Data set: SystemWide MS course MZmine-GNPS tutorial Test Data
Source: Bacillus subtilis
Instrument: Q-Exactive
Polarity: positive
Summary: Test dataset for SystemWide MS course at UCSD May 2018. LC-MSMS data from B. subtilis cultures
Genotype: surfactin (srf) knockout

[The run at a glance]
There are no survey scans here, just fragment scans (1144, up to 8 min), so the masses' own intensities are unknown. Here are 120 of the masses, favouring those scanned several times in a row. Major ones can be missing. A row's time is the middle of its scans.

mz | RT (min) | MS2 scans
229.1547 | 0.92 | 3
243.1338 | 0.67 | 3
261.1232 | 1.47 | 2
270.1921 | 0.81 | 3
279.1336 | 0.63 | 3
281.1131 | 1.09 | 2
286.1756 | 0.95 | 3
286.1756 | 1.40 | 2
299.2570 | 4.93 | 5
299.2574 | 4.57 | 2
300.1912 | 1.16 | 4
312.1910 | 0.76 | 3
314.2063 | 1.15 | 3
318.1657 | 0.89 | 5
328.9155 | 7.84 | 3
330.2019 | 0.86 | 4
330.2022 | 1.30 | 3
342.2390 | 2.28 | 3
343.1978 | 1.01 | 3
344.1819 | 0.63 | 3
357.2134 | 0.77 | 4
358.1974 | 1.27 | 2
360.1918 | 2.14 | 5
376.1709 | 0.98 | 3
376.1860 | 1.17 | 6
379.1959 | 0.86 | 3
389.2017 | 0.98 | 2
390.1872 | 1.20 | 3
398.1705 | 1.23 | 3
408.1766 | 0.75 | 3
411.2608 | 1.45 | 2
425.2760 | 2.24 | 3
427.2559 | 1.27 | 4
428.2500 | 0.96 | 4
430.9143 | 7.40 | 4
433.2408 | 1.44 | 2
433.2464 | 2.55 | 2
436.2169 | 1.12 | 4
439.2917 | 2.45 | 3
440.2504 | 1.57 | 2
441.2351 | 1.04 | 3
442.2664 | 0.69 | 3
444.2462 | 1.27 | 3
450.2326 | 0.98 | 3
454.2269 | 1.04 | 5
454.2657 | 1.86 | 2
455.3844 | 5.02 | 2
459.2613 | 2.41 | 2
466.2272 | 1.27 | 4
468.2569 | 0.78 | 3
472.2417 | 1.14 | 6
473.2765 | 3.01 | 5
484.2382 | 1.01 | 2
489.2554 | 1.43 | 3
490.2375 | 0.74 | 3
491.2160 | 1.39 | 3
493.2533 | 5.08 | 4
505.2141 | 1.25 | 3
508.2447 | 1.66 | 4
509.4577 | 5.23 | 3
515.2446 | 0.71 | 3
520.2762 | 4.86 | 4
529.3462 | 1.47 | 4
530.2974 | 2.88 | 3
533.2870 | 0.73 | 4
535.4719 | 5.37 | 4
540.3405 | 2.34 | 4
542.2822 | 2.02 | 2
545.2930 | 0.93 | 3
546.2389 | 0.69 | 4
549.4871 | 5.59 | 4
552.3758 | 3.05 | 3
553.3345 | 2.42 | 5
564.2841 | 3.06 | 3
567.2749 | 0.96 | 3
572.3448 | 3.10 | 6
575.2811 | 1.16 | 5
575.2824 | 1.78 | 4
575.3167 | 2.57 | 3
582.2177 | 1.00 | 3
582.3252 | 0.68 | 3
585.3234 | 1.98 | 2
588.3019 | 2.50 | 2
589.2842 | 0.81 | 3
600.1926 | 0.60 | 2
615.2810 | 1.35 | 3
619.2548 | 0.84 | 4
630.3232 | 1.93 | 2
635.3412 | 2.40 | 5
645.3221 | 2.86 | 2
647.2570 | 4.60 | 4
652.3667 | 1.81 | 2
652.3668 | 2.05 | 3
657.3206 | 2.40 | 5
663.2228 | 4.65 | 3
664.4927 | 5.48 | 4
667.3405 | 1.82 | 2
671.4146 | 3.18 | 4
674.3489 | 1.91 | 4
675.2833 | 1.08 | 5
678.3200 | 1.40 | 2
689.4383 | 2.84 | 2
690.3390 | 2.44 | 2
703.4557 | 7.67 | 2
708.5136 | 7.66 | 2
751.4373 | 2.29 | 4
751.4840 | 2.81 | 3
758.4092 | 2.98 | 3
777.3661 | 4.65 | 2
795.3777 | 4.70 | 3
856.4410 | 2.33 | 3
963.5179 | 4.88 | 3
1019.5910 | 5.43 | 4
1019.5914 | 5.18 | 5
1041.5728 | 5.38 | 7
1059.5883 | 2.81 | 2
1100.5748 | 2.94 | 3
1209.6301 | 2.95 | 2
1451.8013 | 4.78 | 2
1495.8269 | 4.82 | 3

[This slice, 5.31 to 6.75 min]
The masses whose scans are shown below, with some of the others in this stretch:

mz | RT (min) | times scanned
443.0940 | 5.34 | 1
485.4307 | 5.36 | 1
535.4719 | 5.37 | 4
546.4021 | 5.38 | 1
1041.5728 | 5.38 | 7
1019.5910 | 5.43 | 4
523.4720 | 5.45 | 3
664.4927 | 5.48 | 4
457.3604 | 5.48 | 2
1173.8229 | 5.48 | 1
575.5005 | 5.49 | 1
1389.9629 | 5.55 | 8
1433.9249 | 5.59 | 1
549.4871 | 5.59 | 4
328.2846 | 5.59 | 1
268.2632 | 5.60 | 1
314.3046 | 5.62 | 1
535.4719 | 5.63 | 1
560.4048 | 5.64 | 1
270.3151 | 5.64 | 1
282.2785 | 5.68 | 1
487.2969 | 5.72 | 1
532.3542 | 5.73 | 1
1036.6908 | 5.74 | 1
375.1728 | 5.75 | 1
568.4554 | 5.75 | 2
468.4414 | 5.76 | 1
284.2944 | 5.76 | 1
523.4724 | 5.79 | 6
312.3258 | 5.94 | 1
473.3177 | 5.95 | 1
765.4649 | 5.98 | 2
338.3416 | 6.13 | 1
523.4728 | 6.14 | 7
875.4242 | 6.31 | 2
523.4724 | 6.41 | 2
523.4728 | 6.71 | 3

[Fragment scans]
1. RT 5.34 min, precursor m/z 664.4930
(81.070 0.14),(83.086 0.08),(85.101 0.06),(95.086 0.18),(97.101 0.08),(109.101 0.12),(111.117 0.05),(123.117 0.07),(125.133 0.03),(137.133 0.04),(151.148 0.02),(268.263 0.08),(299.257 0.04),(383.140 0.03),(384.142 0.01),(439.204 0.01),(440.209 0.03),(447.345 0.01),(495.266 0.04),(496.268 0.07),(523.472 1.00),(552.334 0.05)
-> Fragments are those of a phosphatidylethanolamine. Mass fits PE 30:0, C35H70NO8P, as [M+H]+. Sum composition; the individual chains are not resolved.
Peak assignments: 81.070: C6H9+; 83.086: C6H11+; 85.101: C6H13+; 95.086: C7H11+; 97.101: C7H13+; 109.101: C8H13+; 111.117: C8H15+; 123.117: C9H15+; 137.133: C10H17+; 268.263: C17H34NO+; 299.257: C18H35O3+; 523.472: C33H63O4+

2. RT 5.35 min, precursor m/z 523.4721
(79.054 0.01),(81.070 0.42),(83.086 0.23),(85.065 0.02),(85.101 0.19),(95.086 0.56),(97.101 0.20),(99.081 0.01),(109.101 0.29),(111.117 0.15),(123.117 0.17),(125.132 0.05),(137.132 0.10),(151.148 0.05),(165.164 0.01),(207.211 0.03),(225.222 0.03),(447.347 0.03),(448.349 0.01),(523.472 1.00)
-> Tentative composition C33H63O4+.
Peak assignments: 81.070: C6H9+; 83.086: C6H11+; 85.101: C6H13+; 95.086: C7H11+; 97.101: C7H13+; 109.101: C8H13+; 111.117: C8H15+; 123.117: C9H15+; 125.132: C9H17+; 137.132: C10H17+; 151.148: C11H19+; 207.211: C15H27+; 225.222: C15H29O+; 523.472: precursor

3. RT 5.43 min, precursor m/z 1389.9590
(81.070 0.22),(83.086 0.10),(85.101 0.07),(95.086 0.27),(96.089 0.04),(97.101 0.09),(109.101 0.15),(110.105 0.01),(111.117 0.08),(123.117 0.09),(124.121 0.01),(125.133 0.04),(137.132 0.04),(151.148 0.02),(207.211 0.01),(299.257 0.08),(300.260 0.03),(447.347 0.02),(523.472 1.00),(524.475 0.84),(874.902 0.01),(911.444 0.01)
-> Low-mass fragments fit 123.117 C9H15+, 111.117 C8H15+, 109.101 C8H13+, 97.101 C7H13+, 95.086 C7H11+, 85.101 C6H13+, 83.086 C6H11+, 81.070 C6H9+.

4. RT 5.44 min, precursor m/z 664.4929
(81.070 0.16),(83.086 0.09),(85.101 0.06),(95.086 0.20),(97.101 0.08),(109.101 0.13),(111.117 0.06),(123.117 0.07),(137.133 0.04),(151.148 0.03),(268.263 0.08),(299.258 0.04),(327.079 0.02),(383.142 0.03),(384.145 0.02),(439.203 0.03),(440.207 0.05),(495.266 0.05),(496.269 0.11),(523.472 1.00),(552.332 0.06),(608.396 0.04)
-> Fragments are those of a phosphatidylethanolamine. Mass fits PE 30:0, C35H70NO8P, as [M+H]+.
Peak assignments: 81.070: C6H9+; 83.086: C6H11+; 85.101: C6H13+; 95.086: C7H11+; 97.101: C7H13+; 109.101: C8H13+; 111.117: C8H15+; 123.117: C9H15+; 268.263: C17H34NO+; 523.472: C33H63O4+

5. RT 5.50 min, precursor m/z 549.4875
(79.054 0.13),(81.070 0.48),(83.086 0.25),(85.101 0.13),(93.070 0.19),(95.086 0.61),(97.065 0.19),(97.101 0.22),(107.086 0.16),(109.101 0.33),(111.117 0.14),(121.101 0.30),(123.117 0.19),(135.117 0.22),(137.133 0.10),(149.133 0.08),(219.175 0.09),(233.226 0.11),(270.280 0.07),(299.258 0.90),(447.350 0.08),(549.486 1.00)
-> Composition C35H65O4+; not identified further. Class: Glycerolipids.
Peak assignments: 79.054: C6H7+; 81.070: C6H9+; 83.086: C6H11+; 85.101: C6H13+; 93.070: C7H9+; 95.086: C7H11+; 97.065: C6H9O+; 97.101: C7H13+; 107.086: C8H11+; 109.101: C8H13+; 111.117: C8H15+; 121.101: C9H13+; 123.117: C9H15+; 135.117: C10H15+; 137.133: C10H17+; 149.133: C11H17+; 219.175: C15H23O+; 233.226: C17H29+; 299.258: C18H35O3+; 549.486: precursor

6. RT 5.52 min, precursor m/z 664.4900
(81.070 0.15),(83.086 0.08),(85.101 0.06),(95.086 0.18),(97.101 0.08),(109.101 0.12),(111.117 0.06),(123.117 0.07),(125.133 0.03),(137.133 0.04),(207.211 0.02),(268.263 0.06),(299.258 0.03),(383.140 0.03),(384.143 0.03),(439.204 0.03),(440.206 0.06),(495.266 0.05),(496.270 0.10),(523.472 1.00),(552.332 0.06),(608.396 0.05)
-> Fragments are those of a phosphatidylethanolamine. Mass fits PE 30:0, C35H70NO8P, as [M+H]+. Only the total of carbons and double bonds is known.
Peak assignments: 81.070: C6H9+; 83.086: C6H11+; 85.101: C6H13+; 95.086: C7H11+; 97.101: C7H13+; 109.101: C8H13+; 111.117: C8H15+; 123.117: C9H15+; 268.263: C17H34NO+; 523.472: C33H63O4+

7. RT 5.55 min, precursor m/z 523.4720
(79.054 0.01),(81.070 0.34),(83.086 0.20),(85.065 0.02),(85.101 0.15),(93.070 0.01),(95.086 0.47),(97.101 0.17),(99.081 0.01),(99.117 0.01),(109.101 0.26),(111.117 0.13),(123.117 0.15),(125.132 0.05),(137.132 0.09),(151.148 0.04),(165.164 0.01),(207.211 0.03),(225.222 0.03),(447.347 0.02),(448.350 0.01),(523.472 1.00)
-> Tentative composition C33H63O4+.
Peak assignments: 81.070: C6H9+; 83.086: C6H11+; 85.101: C6H13+; 95.086: C7H11+; 97.101: C7H13+; 109.101: C8H13+; 111.117: C8H15+; 123.117: C9H15+; 125.132: C9H17+; 137.132: C10H17+; 151.148: C11H19+; 207.211: C15H27+; 225.222: C15H29O+; 523.472: precursor

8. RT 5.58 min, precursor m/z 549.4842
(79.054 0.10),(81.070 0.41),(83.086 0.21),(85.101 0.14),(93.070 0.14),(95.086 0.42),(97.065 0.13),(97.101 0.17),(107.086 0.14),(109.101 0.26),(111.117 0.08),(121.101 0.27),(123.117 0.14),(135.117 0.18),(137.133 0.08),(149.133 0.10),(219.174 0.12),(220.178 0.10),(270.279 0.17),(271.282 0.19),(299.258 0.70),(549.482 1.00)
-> Low-mass fragments fit 149.133 C11H17+, 137.133 C10H17+, 135.117 C10H15+, 123.117 C9H15+, 121.101 C9H13+, 111.117 C8H15+, 109.101 C8H13+, 107.086 C8H11+, 97.101 C7H13+, 97.065 C6H9O+, 95.086 C7H11+, 93.070 C7H9+, 85.101 C6H13+, 83.086 C6H11+, 81.070 C6H9+, 79.054 C6H7+. Formula candidates: C30H65N2O6+ 0.11.

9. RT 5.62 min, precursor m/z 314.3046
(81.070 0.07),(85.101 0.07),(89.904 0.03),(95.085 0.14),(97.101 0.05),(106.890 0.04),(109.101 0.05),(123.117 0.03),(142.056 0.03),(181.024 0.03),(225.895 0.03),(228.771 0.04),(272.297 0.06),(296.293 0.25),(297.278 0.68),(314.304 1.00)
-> Putatively Heptadecanoyl Ethanolamide (C19H39NO2, [M+H]+): CCCCCCCCCCCCCCCCC(=O)NCCO Chain, branch and double-bond positions are not determined.
Peak assignments: 81.070: C6H9+; 85.101: C6H13+; 95.085: C7H11+; 97.101: C7H13+; 109.101: C8H13+; 123.117: C9H15+; 297.278: C19H37O2+; 314.304: precursor

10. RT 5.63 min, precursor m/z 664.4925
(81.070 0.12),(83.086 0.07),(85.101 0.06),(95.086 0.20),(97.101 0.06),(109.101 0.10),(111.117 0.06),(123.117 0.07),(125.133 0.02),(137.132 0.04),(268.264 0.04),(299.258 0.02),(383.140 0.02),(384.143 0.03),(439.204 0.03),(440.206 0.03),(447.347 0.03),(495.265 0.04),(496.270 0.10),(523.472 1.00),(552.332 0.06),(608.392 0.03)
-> phosphatidylethanolamine; PE 30:0; C35H70NO8P; [M+H]+.
Peak assignments: 81.070: C6H9+; 83.086: C6H11+; 85.101: C6H13+; 95.086: C7H11+; 97.101: C7H13+; 109.101: C8H13+; 111.117: C8H15+; 123.117: C9H15+; 268.264: C17H34NO+; 523.472: C33H63O4+

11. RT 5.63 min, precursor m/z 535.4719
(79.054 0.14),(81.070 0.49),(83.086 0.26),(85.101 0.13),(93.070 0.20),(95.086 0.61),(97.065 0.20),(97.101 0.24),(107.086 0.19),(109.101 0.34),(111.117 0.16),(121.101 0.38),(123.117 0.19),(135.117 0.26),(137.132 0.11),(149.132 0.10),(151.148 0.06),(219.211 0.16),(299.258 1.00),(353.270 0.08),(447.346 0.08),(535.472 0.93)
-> Composition C34H63O4+; not identified further.
Peak assignments: 79.054: C6H7+; 81.070: C6H9+; 83.086: C6H11+; 85.101: C6H13+; 93.070: C7H9+; 95.086: C7H11+; 97.065: C6H9O+; 97.101: C7H13+; 107.086: C8H11+; 109.101: C8H13+; 111.117: C8H15+; 121.101: C9H13+; 123.117: C9H15+; 135.117: C10H15+; 137.132: C10H17+; 149.132: C11H17+; 151.148: C11H19+; 219.211: C16H27+; 299.258: C18H35O3+; 353.270: C21H37O4+; 535.472: precursor

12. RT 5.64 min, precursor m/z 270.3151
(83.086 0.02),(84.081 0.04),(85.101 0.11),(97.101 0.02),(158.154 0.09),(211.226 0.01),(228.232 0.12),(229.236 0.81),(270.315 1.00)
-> Composition C18H40N+; not identified further.

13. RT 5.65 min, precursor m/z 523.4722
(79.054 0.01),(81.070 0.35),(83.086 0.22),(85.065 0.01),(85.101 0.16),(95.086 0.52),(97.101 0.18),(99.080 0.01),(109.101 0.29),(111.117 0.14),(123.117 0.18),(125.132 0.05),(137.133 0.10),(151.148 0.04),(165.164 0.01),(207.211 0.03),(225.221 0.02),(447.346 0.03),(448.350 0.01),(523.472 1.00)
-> Tentative composition C33H63O4+.
Peak assignments: 81.070: C6H9+; 83.086: C6H11+; 85.101: C6H13+; 95.086: C7H11+; 97.101: C7H13+; 109.101: C8H13+; 111.117: C8H15+; 123.117: C9H15+; 125.132: C9H17+; 137.133: C10H17+; 151.148: C11H19+; 207.211: C15H27+; 225.221: C15H29O+; 523.472: precursor

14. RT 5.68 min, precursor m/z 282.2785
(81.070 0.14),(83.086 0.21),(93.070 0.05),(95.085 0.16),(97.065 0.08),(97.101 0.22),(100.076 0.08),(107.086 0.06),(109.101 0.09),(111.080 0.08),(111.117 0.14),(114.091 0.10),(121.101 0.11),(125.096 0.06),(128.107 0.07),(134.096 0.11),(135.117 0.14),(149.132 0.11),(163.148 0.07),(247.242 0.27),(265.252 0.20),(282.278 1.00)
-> [M+H]+ of FA 18:1 amide, C18H35NO; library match, given at the level the spectrum supports.
Peak assignments: 81.070: C6H9+; 83.086: C6H11+; 93.070: C7H9+; 95.085: C7H11+; 97.065: C6H9O+; 97.101: C7H13+; 100.076: C5H10NO+; 107.086: C8H11+; 109.101: C8H13+; 111.080: C7H11O+; 111.117: C8H15+; 114.091: C6H12NO+; 121.101: C9H13+; 125.096: C8H13O+; 128.107: C7H14NO+; 135.117: C10H15+; 149.132: C11H17+; 247.242: C18H31+; 265.252: C18H33O+; 282.278: precursor

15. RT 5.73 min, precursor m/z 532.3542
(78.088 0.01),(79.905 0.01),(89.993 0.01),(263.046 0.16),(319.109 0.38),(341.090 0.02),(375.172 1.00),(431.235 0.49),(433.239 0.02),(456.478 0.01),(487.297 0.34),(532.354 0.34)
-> Neutral losses: C2H7N to 487.297. Formula candidates: C31H51NO4P+ 0.20.

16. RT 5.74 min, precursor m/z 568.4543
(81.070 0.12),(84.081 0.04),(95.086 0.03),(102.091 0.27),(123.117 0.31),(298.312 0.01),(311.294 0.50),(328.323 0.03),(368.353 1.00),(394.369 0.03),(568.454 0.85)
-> C33H62NO6+; most likely C33H61NO6 as [M+H]+. No structure assigned.
Possible structures for C33H61NO6 [M+H]+ (probability): 22% CCCCCCCCCCCCCCCCCC(=O)OCCN1C(C)(C)CC(OC(=O)CCC(=O)O)CC1(C)C (in silico); 78% none of these
Peak assignments: 81.070: C6H9+; 102.091: C5H12NO+; 123.117: C9H15+; 311.294: C20H39O2+; 368.353: C23H46NO2+; 568.454: precursor

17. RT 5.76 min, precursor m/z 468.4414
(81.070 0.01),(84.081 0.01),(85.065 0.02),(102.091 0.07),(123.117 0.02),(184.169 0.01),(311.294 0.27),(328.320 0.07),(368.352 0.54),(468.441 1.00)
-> [M+H]+ of C29H57NO3; probably CCCCCCCCCCCCCCCCCC(=O)OCCN1C(C)(C)CC(O)CC1(C)C or a near isomer.
Peak assignments: 102.091: C5H12NO+; 311.294: C20H39O2+; 328.320: C20H42NO2+; 368.352: C23H46NO2+; 468.441: precursor

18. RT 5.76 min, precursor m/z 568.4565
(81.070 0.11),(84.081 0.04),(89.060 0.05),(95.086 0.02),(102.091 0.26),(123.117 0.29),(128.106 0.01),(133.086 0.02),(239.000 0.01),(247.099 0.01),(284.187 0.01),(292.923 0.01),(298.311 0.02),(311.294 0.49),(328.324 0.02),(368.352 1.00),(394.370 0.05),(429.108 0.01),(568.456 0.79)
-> C33H62NO6+; most likely C33H61NO6 as [M+H]+. No structure assigned.
Possible structures for C33H61NO6 [M+H]+ (probability): 22% CCCCCCCCCCCCCCCCCC(=O)OCCN1C(C)(C)CC(OC(=O)CCC(=O)O)CC1(C)C (in silico); 78% none of these
Peak assignments: 81.070: C6H9+; 84.081: C5H10N+; 102.091: C5H12NO+; 123.117: C9H15+; 311.294: C20H39O2+; 368.352: C23H46NO2+; 394.370: C25H48NO2+; 568.456: precursor

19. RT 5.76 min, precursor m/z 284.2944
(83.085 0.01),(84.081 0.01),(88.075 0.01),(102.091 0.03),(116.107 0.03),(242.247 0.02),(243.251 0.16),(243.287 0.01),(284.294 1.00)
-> C18H38NO+; most likely C18H37NO as [M+H]+. No structure assigned.

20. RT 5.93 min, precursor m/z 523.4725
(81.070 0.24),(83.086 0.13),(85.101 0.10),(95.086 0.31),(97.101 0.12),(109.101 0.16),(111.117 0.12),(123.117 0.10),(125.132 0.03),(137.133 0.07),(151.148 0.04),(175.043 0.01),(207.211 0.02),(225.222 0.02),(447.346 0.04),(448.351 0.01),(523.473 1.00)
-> Tentative composition C33H63O4+.
Peak assignments: 81.070: C6H9+; 83.086: C6H11+; 85.101: C6H13+; 95.086: C7H11+; 97.101: C7H13+; 109.101: C8H13+; 111.117: C8H15+; 123.117: C9H15+; 125.132: C9H17+; 137.133: C10H17+; 151.148: C11H19+; 207.211: C15H27+; 225.222: C15H29O+; 523.473: precursor

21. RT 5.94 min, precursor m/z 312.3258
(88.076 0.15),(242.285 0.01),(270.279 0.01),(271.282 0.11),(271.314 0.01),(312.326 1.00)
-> C20H42NO+; most likely C20H41NO as [M+H]+. No structure assigned.
Possible structures for C20H41NO [M+H]+ (probability): 9% N-hexadecylbutanamide, CCCCCCCCCCCCCCCCNC(=O)CCC; 5% N-octyldodecanamide, CCCCCCCCCCCC(=O)NCCCCCCCC; 4% N-decyldecanamide, CCCCCCCCCCNC(=O)CCCCCCCCC; 82% none of these
Peak assignments: 88.076: C4H10NO+; 270.279: C17H36NO+; 312.326: precursor

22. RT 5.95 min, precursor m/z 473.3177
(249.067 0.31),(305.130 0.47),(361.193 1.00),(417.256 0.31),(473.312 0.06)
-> C29H46O3P+; most likely C29H45O3P as [M+H]+. No structure assigned. Class: Benzene and substituted derivatives.
Possible structures for C29H45O3P [M+H]+ (probability): 25% CC(C)(C)c1ccc(OP(C)(=O)Oc2ccc(C(C)(C)C)cc2C(C)(C)C)c(C(C)(C)C)c1; 14% bis(2,4-ditert-butylphenyl) methyl phosphite, COP(Oc1ccc(C(C)(C)C)cc1C(C)(C)C)Oc1ccc(C(C)(C)C)cc1C(C)(C)C; 11% Cc1cc(C(C)(C)C)c(OP(O)Oc2ccc(C(C)(C)C)cc2C(C)(C)C)c(C(C)(C)C)c1; 50% none of these
Peak assignments: 249.067: C13H14O3P+; 305.130: C17H22O3P+; 361.193: C21H30O3P+; 417.256: C25H38O3P+

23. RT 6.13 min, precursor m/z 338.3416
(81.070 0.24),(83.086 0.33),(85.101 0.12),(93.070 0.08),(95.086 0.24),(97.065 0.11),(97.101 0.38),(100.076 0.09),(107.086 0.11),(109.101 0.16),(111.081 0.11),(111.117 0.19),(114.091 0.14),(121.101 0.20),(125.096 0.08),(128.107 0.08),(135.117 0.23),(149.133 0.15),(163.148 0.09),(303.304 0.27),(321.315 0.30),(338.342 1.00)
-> C22H44NO+; most likely C22H43NO as [M+H]+. No structure assigned. Class: Fatty Acyls.
Peak assignments: 81.070: C6H9+; 83.086: C6H11+; 85.101: C6H13+; 93.070: C7H9+; 95.086: C7H11+; 97.065: C6H9O+; 97.101: C7H13+; 100.076: C5H10NO+; 107.086: C8H11+; 109.101: C8H13+; 111.081: C7H11O+; 111.117: C8H15+; 114.091: C6H12NO+; 121.101: C9H13+; 125.096: C8H13O+; 128.107: C7H14NO+; 135.117: C10H15+; 149.133: C11H17+; 163.148: C12H19+; 303.304: C22H39+; 321.315: C22H41O+; 338.342: precursor

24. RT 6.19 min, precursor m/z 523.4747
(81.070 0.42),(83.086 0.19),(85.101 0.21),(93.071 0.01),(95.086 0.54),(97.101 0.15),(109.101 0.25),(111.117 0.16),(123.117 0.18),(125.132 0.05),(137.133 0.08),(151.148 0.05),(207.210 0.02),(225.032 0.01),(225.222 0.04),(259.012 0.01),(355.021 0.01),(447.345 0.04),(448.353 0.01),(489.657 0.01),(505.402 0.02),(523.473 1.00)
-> Tentative composition C33H63O4+.
Peak assignments: 81.070: C6H9+; 83.086: C6H11+; 85.101: C6H13+; 95.086: C7H11+; 97.101: C7H13+; 109.101: C8H13+; 111.117: C8H15+; 123.117: C9H15+; 125.132: C9H17+; 137.133: C10H17+; 151.148: C11H19+; 207.210: C15H27+; 225.222: C15H29O+; 523.473: precursor

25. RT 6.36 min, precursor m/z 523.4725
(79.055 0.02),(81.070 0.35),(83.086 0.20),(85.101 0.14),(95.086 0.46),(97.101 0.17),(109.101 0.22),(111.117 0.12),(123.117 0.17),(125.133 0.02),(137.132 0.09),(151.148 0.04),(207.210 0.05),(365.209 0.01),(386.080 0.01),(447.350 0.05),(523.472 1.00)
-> Tentative composition C33H63O4+.
Peak assignments: 81.070: C6H9+; 83.086: C6H11+; 85.101: C6H13+; 95.086: C7H11+; 97.101: C7H13+; 109.101: C8H13+; 111.117: C8H15+; 123.117: C9H15+; 137.132: C10H17+; 151.148: C11H19+; 207.210: C15H27+; 523.472: precursor

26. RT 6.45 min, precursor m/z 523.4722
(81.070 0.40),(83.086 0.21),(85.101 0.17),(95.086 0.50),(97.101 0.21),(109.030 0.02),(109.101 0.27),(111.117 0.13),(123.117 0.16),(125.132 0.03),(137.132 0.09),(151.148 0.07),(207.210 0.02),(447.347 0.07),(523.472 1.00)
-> Tentative composition C33H63O4+.
Peak assignments: 81.070: C6H9+; 83.086: C6H11+; 85.101: C6H13+; 95.086: C7H11+; 97.101: C7H13+; 109.101: C8H13+; 111.117: C8H15+; 123.117: C9H15+; 125.132: C9H17+; 137.132: C10H17+; 151.148: C11H19+; 207.210: C15H27+; 523.472: precursor

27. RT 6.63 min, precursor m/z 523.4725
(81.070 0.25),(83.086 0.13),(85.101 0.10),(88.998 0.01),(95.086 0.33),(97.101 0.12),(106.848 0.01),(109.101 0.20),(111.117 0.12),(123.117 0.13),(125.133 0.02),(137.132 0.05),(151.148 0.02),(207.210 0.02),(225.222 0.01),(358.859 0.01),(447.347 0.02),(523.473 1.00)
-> Tentative composition C33H63O4+.
Peak assignments: 81.070: C6H9+; 83.086: C6H11+; 85.101: C6H13+; 95.086: C7H11+; 97.101: C7H13+; 109.101: C8H13+; 111.117: C8H15+; 123.117: C9H15+; 125.133: C9H17+; 137.132: C10H17+; 151.148: C11H19+; 207.210: C15H27+; 523.473: precursor

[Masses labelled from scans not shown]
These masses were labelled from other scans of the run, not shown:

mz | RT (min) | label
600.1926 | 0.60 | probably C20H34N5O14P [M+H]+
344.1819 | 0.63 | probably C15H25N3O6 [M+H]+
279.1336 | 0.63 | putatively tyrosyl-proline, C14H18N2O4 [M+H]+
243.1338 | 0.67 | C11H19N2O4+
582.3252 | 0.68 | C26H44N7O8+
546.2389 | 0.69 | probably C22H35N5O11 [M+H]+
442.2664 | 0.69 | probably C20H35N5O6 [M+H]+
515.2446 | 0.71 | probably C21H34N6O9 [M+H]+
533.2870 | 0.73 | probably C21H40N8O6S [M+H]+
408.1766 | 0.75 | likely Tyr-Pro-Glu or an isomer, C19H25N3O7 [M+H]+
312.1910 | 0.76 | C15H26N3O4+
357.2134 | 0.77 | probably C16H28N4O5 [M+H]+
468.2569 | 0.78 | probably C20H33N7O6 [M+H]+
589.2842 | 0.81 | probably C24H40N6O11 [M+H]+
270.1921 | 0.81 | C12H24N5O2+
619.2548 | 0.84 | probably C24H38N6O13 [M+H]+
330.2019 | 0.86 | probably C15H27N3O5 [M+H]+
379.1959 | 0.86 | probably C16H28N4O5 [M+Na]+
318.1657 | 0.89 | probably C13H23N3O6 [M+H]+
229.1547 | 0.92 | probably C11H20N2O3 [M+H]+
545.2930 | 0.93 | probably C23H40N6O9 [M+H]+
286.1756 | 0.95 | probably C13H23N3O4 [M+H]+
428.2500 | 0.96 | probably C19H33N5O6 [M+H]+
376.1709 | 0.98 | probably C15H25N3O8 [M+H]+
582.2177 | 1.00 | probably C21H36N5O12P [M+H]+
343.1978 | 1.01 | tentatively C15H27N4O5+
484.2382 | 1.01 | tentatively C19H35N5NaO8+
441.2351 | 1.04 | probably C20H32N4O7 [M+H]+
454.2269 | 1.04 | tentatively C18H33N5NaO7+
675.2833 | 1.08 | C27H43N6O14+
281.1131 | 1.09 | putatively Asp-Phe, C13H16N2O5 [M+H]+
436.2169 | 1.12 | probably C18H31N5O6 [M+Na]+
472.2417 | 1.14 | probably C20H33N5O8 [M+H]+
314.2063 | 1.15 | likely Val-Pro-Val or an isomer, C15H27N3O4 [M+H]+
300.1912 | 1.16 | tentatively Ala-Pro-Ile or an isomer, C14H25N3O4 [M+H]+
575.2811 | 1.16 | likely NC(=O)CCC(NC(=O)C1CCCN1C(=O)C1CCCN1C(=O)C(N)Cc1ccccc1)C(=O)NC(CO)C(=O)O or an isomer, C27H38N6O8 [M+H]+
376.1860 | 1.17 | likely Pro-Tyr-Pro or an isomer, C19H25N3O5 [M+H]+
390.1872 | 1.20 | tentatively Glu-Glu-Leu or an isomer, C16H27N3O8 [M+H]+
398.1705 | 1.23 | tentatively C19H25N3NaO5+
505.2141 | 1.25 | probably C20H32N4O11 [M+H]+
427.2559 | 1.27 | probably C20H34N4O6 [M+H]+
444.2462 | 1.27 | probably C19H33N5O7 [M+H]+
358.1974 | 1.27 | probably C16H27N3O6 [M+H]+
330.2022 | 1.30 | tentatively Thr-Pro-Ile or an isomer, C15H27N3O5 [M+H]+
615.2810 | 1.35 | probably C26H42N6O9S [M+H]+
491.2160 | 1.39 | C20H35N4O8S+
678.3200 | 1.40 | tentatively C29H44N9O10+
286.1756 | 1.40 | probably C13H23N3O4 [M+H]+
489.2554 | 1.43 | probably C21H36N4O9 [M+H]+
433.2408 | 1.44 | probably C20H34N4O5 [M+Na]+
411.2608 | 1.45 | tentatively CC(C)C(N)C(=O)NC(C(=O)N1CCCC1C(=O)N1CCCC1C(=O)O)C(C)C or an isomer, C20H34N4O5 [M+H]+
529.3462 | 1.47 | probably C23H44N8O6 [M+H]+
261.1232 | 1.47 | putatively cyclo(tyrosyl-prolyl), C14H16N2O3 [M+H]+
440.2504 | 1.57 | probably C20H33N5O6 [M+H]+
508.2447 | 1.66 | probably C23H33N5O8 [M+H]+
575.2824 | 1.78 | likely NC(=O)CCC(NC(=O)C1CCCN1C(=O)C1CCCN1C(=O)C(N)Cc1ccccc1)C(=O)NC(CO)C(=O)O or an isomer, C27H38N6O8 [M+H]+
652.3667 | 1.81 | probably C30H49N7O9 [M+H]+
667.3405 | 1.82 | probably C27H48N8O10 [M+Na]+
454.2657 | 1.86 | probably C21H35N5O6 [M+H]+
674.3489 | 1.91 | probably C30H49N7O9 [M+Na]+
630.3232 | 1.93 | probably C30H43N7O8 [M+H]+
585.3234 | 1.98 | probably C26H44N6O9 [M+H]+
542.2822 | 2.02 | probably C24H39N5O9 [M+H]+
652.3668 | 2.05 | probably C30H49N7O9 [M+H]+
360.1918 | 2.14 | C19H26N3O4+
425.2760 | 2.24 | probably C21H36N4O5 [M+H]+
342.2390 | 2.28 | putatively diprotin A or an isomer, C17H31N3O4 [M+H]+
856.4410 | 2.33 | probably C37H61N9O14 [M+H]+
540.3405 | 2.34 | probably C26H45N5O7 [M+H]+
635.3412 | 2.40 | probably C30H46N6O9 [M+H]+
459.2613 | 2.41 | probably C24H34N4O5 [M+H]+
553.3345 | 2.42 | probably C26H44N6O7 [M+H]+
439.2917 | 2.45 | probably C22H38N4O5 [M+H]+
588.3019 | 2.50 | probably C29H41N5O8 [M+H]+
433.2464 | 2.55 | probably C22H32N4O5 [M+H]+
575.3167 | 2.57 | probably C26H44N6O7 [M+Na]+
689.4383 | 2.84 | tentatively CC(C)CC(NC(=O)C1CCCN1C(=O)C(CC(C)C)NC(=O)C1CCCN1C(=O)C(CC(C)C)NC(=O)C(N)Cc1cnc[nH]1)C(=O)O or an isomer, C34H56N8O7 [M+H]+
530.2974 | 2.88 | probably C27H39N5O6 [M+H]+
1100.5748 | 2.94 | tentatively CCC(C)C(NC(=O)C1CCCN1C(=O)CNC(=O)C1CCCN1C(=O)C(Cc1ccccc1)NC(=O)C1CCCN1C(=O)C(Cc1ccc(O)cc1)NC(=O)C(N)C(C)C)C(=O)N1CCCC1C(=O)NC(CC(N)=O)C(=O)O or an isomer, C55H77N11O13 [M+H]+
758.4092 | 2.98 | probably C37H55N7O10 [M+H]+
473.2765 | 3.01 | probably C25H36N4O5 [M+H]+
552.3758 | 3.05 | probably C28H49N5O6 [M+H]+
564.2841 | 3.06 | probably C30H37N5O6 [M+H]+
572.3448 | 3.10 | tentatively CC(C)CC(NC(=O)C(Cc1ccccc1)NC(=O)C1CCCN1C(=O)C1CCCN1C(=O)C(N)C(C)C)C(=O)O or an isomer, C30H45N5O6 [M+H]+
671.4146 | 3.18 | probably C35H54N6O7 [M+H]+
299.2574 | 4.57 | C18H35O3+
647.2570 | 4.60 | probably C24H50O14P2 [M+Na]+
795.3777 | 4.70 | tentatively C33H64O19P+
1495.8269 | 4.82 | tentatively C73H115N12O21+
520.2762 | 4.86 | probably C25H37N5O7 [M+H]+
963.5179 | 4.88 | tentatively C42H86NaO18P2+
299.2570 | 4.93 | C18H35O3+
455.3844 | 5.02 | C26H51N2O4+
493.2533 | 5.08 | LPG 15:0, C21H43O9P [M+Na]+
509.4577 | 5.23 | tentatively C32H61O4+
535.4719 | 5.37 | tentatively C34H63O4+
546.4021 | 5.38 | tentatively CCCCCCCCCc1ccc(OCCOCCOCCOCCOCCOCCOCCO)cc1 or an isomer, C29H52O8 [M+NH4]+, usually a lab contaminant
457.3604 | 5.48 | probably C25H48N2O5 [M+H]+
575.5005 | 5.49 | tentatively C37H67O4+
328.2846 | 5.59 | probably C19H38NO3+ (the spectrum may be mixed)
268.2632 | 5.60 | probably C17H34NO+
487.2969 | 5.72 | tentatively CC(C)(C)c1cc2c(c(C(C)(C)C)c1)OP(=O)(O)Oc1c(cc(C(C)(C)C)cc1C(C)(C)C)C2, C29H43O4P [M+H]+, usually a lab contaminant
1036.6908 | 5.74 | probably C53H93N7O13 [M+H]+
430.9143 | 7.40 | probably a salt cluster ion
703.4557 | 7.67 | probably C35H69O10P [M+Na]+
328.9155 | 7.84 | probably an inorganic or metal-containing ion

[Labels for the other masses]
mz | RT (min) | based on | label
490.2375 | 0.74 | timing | probably [M+Na]+ of the molecule that gives 468.2569 (C20H33N7O6)
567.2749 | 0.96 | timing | probably [M+Na]+ of the molecule that gives 545.2930 (C23H40N6O9)
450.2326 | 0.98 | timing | probably [M+Na]+ of the molecule that gives 428.2500 (C19H33N5O6)
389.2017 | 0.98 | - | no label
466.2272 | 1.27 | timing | probably [M+Na]+ of the molecule that gives 444.2462 (C19H33N5O7)
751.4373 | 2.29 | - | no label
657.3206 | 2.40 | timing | probably [M+Na]+ of the molecule that gives 635.3412 (C30H46N6O9)
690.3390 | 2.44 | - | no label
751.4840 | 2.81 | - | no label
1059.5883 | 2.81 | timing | probably [2M+H]+ of the molecule that gives 530.2974 (C27H39N5O6)
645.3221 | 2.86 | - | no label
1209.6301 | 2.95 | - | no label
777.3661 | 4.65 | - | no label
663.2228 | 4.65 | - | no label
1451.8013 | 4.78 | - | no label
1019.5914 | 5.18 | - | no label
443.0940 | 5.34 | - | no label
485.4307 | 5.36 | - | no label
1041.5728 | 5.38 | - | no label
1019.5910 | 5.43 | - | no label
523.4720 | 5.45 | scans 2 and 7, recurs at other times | tentatively C33H63O4+ (perhaps background, or a peak's tail)
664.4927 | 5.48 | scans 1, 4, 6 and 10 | PE 30:0, C35H70NO8P [M+H]+
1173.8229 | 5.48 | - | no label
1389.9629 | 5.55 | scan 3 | no label
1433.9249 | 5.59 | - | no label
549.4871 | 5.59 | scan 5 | C35H65O4+
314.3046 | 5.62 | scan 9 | putatively Heptadecanoyl Ethanolamide or an isomer, C19H39NO2 [M+H]+
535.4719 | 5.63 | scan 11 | C34H63O4+
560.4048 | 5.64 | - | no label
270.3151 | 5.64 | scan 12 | probably C18H40N+
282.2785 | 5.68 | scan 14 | putatively FA 18:1 amide, C18H35NO [M+H]+, usually a lab contaminant
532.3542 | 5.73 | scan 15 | no label
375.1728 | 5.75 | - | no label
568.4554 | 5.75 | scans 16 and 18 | probably C33H61NO6 [M+H]+
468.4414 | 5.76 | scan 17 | likely CCCCCCCCCCCCCCCCCC(=O)OCCN1C(C)(C)CC(O)CC1(C)C or an isomer, C29H57NO3 [M+H]+, usually a lab contaminant
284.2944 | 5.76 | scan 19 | probably C18H37NO [M+H]+
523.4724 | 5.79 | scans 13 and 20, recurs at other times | tentatively C33H63O4+ (perhaps background, or a peak's tail)
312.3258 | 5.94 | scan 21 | probably C20H41NO [M+H]+
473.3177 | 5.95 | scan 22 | probably C29H45O3P [M+H]+
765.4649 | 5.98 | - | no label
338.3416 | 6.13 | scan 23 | probably C22H43NO [M+H]+
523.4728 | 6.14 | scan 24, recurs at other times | tentatively C33H63O4+ (perhaps background, or a peak's tail)
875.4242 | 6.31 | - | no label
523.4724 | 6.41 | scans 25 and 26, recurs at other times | tentatively C33H63O4+ (perhaps background, or a peak's tail)
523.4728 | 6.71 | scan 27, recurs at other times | tentatively C33H63O4+ (perhaps background, or a peak's tail)
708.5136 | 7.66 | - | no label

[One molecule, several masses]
- At 0.78 min, 2 masses probably come from one molecule, C20H33N7O6: 468.2569 [M+H]+ and 490.2375 [M+Na]+.
- At 0.93 min, 2 masses probably come from one molecule, C23H40N6O9: 545.2930 [M+H]+ and 567.2749 [M+Na]+.
- At 0.96 min, 2 masses probably come from one molecule, C19H33N5O6: 428.2500 [M+H]+ and 450.2326 [M+Na]+.
- At 1.27 min, 2 masses probably come from one molecule, C19H33N5O7: 444.2462 [M+H]+ and 466.2272 [M+Na]+.
- At 2.40 min, 2 masses probably come from one molecule, C30H46N6O9: 635.3412 [M+H]+ and 657.3206 [M+Na]+.
- At 2.88 min, 2 masses probably come from one molecule, C27H39N5O6: 530.2974 [M+H]+ and 1059.5883 [2M+H]+.